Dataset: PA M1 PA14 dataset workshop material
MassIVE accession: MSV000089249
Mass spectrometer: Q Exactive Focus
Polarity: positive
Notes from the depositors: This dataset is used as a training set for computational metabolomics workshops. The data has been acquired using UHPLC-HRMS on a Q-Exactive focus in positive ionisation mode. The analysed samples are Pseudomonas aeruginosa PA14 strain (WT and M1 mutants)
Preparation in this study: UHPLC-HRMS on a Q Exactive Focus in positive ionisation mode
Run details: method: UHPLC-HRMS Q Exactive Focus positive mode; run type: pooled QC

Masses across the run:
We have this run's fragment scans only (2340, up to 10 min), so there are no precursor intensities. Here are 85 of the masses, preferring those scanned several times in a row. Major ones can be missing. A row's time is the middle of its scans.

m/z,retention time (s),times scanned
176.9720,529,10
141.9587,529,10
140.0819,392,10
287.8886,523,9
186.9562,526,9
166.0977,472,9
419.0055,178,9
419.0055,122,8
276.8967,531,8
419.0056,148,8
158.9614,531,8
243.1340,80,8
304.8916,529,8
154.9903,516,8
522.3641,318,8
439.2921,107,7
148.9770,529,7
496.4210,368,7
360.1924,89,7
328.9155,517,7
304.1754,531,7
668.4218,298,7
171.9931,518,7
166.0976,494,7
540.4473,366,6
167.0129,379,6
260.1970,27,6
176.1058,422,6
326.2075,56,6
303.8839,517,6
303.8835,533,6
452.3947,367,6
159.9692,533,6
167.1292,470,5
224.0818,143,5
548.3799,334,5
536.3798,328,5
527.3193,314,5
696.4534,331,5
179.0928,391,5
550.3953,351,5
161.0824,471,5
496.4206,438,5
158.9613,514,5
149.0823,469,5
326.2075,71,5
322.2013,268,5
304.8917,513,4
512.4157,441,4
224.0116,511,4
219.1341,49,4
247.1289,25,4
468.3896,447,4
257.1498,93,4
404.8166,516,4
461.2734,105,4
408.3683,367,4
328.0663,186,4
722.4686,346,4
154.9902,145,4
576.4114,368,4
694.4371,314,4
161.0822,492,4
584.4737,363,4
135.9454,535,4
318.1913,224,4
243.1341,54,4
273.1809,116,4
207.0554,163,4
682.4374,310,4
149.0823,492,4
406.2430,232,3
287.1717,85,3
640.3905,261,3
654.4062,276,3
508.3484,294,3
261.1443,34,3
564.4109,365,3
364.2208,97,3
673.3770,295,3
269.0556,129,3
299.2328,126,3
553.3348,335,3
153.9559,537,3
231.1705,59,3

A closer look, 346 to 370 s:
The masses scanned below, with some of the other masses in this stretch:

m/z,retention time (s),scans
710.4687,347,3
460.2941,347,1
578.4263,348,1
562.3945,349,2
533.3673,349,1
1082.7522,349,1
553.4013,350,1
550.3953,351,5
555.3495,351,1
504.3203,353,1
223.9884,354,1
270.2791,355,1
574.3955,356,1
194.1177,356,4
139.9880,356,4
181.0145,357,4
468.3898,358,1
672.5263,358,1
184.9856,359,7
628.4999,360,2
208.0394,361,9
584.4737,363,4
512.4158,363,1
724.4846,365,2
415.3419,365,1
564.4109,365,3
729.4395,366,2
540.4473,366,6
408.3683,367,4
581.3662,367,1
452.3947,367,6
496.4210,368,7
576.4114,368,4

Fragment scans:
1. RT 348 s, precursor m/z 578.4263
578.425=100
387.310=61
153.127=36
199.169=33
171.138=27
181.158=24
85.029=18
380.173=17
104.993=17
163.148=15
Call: By mass alone: 171.138 C10H19O2+, 85.029 C4H5O2+.

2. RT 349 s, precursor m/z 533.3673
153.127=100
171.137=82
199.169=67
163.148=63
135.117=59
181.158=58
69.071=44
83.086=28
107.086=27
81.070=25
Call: Tentatively CCCCCCCCCC(CC(=O)OC(CCCCCCC)CC(=O)O)OC1OC(C)C(O)C(O)C1O or a related isomer (C28H52O9, [M+H]+). Class: Fatty Acyls.
Ranked candidates for C28H52O9 [M+H]+: CCCCCCCCCC(CC(=O)OC(CCCCCCC)CC(=O)O)OC1OC(C)C(O)C(O)C1O, p=0.10; CCCCCCCCCC(CC(=O)O)OC(=O)CC(CCCCCCC)OC1OC(C)C(O)C(O)C1O, p=0.04; none of these, p=0.86
Peak formulas, by exact mass: 69.071: C5H9+; 81.070: C6H9+; 83.086: C6H11+; 107.086: C8H11+; 135.117: C10H15+; 153.127: C10H17O+; 163.148: C12H19+; 171.137: C10H19O2+

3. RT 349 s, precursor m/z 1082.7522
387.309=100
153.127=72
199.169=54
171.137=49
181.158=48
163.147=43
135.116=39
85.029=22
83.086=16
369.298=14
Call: Elutes with scan 2, and together they fit one molecule, C28H52O9, as [M+H]+ there and [2M+NH4]+ here. The ion is then C56H108NO18+.
Peak formulas, by exact mass: 83.086: C6H11+; 85.029: C4H5O2+; 135.116: C10H15+; 153.127: C10H17O+; 163.147: C12H19+; 171.137: C10H19O2+

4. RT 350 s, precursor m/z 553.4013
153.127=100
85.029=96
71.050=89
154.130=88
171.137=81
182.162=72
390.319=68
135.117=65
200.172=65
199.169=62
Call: By mass alone: 135.117 C10H15+, 85.029 C4H5O2+, 71.050 C4H7O+.

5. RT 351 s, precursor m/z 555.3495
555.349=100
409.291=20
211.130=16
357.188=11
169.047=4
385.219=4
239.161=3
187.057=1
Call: Comes out with scan 2, and together they fit one molecule, C28H52O9, as [M+H]+ there and [M+Na]+ here. So this ion is probably C28H52NaO9+.

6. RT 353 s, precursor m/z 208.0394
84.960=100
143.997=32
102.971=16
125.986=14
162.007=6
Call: Likely calcium adduct ion: CaC7H10N3O2+.

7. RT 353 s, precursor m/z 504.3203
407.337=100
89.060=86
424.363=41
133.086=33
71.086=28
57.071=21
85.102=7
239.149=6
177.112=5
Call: Likely C12-alkyl-5-ethoxy-sulfate, CCCCCCCCCCCCOCCOCCOCCOCCOCCOS(=O)(=O)O or a close isomer (C22H46O9S, [M+NH4]+). Class: Organic sulfuric acids and derivatives.
Peak formulas, by exact mass: 57.071: C4H9+; 71.086: C5H11+; 85.102: C6H13+; 89.060: C4H9O2+; 133.086: C6H13O3+; 177.112: C8H17O4+; 239.149: C10H23O6+; 407.337: C22H47O6+ (loss of H3NO3S)

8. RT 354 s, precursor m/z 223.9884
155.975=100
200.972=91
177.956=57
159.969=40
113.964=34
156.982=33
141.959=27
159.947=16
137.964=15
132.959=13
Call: Reads as inorganic or metal-containing ion.

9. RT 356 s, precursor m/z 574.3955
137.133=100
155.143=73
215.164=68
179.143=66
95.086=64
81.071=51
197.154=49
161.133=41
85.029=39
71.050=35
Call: Ion formula probably C30H56NO9+. Another ion of the same compound would help confirm this.
Peak formulas, by exact mass: 71.050: C4H7O+; 81.071: C6H9+; 85.029: C4H5O2+; 95.086: C7H11+; 137.133: C10H17+; 155.143: C10H19O+; 161.133: C12H17+; 179.143: C12H19O+; 197.154: C12H21O2+; 215.164: C12H23O3+

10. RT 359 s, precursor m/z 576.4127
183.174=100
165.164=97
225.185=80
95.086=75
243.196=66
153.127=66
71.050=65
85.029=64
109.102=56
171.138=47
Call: Ion C30H58NO9+, likely [M+NH4]+ of C30H54O9; structure open.
Peak formulas, by exact mass: 71.050: C4H7O+; 85.029: C4H5O2+; 95.086: C7H11+; 109.102: C8H13+; 153.127: C10H17O+; 165.164: C12H21+; 171.138: C10H19O2+; 183.174: C12H23O+; 225.185: C14H25O2+; 243.196: C14H27O3+

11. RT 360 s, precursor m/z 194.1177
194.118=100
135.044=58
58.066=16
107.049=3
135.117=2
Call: Tentatively (4-carboxyphenyl)methyl-trimethylazanium, C[N+](C)(C)Cc1ccc(C(=O)O)cc1 (C11H16NO2, [M]+).
Ranked candidates for C11H16NO2 [M]+: (4-carboxyphenyl)methyl-trimethylazanium, C[N+](C)(C)Cc1ccc(C(=O)O)cc1, p=0.58; (3-carboxyphenyl)methyl-trimethylazanium, C[N+](C)(C)Cc1cccc(C(=O)O)c1, p=0.06; none of these, p=0.36
Peak formulas, by exact mass: 58.066: C3H8N+ (loss of C8H8O2); 107.049: C7H7O+ (loss of C4H9NO); 135.044: C8H7O2+ (loss of C3H9N); 135.117: C10H15+ (loss of CHNO2); 194.118: C11H16NO2+ (precursor)

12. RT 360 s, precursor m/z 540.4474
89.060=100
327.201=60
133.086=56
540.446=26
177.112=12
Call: Tentatively CCCCCCCCCCCCCCOCCOCCOCCOCCOCCOCCOCCO or a related isomer (C28H58O8, [M+NH4]+). Class: Organooxygen compounds.
Peak formulas, by exact mass: 327.201: C14H31O8+; 540.446: C28H62NO8+ (precursor)

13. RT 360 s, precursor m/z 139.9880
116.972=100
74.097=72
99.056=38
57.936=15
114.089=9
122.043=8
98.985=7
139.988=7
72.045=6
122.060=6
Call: Unknown.

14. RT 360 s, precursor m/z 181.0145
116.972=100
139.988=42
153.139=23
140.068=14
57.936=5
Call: Reads as inorganic or metal-containing ion.

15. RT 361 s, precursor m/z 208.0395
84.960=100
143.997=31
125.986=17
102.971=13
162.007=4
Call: Likely calcium adduct ion: CaC7H10N3O2+.

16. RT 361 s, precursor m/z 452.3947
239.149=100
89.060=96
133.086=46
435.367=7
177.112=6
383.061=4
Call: Likely CCCCCCCCCCCCCCOCCOCCOCCOCCOCCO or a close isomer (C24H50O6, [M+NH4]+). Class: Organooxygen compounds.
Peak formulas, by exact mass: 239.149: C10H23O6+

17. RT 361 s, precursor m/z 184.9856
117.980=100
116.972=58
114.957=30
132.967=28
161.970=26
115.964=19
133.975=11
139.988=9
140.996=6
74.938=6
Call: Reads as inorganic or metal-containing ion.

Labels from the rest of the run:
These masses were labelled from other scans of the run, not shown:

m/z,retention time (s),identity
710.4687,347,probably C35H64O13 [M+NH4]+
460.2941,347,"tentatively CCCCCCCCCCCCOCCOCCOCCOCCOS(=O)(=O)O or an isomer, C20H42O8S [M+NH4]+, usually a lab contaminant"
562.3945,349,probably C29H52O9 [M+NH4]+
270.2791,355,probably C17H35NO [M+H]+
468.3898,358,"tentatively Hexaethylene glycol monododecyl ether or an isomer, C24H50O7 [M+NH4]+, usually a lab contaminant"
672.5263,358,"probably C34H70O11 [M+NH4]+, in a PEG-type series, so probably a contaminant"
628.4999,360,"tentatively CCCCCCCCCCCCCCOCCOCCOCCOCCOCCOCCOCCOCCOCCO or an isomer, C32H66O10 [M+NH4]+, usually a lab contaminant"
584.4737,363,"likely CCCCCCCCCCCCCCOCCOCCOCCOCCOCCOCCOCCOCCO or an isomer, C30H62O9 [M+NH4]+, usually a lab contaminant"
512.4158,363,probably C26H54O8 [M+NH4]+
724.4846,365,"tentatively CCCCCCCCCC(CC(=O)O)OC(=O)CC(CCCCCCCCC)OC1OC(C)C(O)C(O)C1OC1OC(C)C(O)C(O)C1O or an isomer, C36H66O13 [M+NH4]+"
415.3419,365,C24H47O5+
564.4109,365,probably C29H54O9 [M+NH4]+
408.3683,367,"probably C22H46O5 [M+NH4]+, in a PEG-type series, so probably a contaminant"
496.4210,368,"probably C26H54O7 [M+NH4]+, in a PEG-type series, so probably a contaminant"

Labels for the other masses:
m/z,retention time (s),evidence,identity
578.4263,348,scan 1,unknown
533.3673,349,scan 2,"tentatively CCCCCCCCCC(CC(=O)OC(CCCCCCC)CC(=O)O)OC1OC(C)C(O)C(O)C1O or an isomer, C28H52O9 [M+H]+"
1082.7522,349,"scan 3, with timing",probably [2M+NH4]+ of the molecule that gives 533.3673 (C28H52O9)
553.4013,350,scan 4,unknown
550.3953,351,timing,probably [M+NH4]+ of the molecule that gives 533.3673 (C28H52O9)
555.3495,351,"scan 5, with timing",probably [M+Na]+ of the molecule that gives 533.3673 (C28H52O9)
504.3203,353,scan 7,"likely C12-alkyl-5-ethoxy-sulfate or an isomer, C22H46O9S [M+NH4]+, usually a lab contaminant"
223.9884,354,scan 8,probably an inorganic or metal-containing ion
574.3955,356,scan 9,tentatively C30H56NO9+
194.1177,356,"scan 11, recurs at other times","tentatively (4-carboxyphenyl)methyl-trimethylazanium, C11H16NO2 [M]+, usually a lab contaminant (perhaps background, or a peak's tail)"
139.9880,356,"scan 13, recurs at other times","unknown (perhaps background, or a peak's tail)"
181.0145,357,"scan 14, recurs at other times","probably an inorganic or metal-containing ion (perhaps background, or a peak's tail)"
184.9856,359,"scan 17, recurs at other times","probably an inorganic or metal-containing ion (perhaps background, or a peak's tail)"
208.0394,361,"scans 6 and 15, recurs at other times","probably a calcium adduct ion (perhaps background, or a peak's tail)"
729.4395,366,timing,probably [M+Na]+ of the molecule that gives 724.4846 (C36H66O13)
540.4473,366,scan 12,"tentatively CCCCCCCCCCCCCCOCCOCCOCCOCCOCCOCCOCCO or an isomer, C28H58O8 [M+NH4]+, usually a lab contaminant"
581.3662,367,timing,probably [M+Na]+ of the molecule that gives 576.4114 (C30H54O9)
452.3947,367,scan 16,"likely CCCCCCCCCCCCCCOCCOCCOCCOCCOCCO or an isomer, C24H50O6 [M+NH4]+, usually a lab contaminant"
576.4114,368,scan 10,probably C30H54O9 [M+NH4]+

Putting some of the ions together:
- At 349 s, 4 masses probably come from one molecule, tentatively CCCCCCCCCC(CC(=O)OC(CCCCCCC)CC(=O)O)OC1OC(C)C(O)C(O)C1O or an isomer (C28H52O9): 533.3673 [M+H]+, 555.3495 [M+Na]+, 550.3953 [M+NH4]+ and 1082.7522 [2M+NH4]+.
- At 365 s, 2 masses probably come from one molecule, tentatively CCCCCCCCCC(CC(=O)O)OC(=O)CC(CCCCCCCCC)OC1OC(C)C(O)C(O)C1OC1OC(C)C(O)C(O)C1O or an isomer (C36H66O13): 724.4846 [M+NH4]+ and 729.4395 [M+Na]+.
- At 368 s, 2 masses probably come from one molecule, C30H54O9: 576.4114 [M+NH4]+ and 581.3662 [M+Na]+.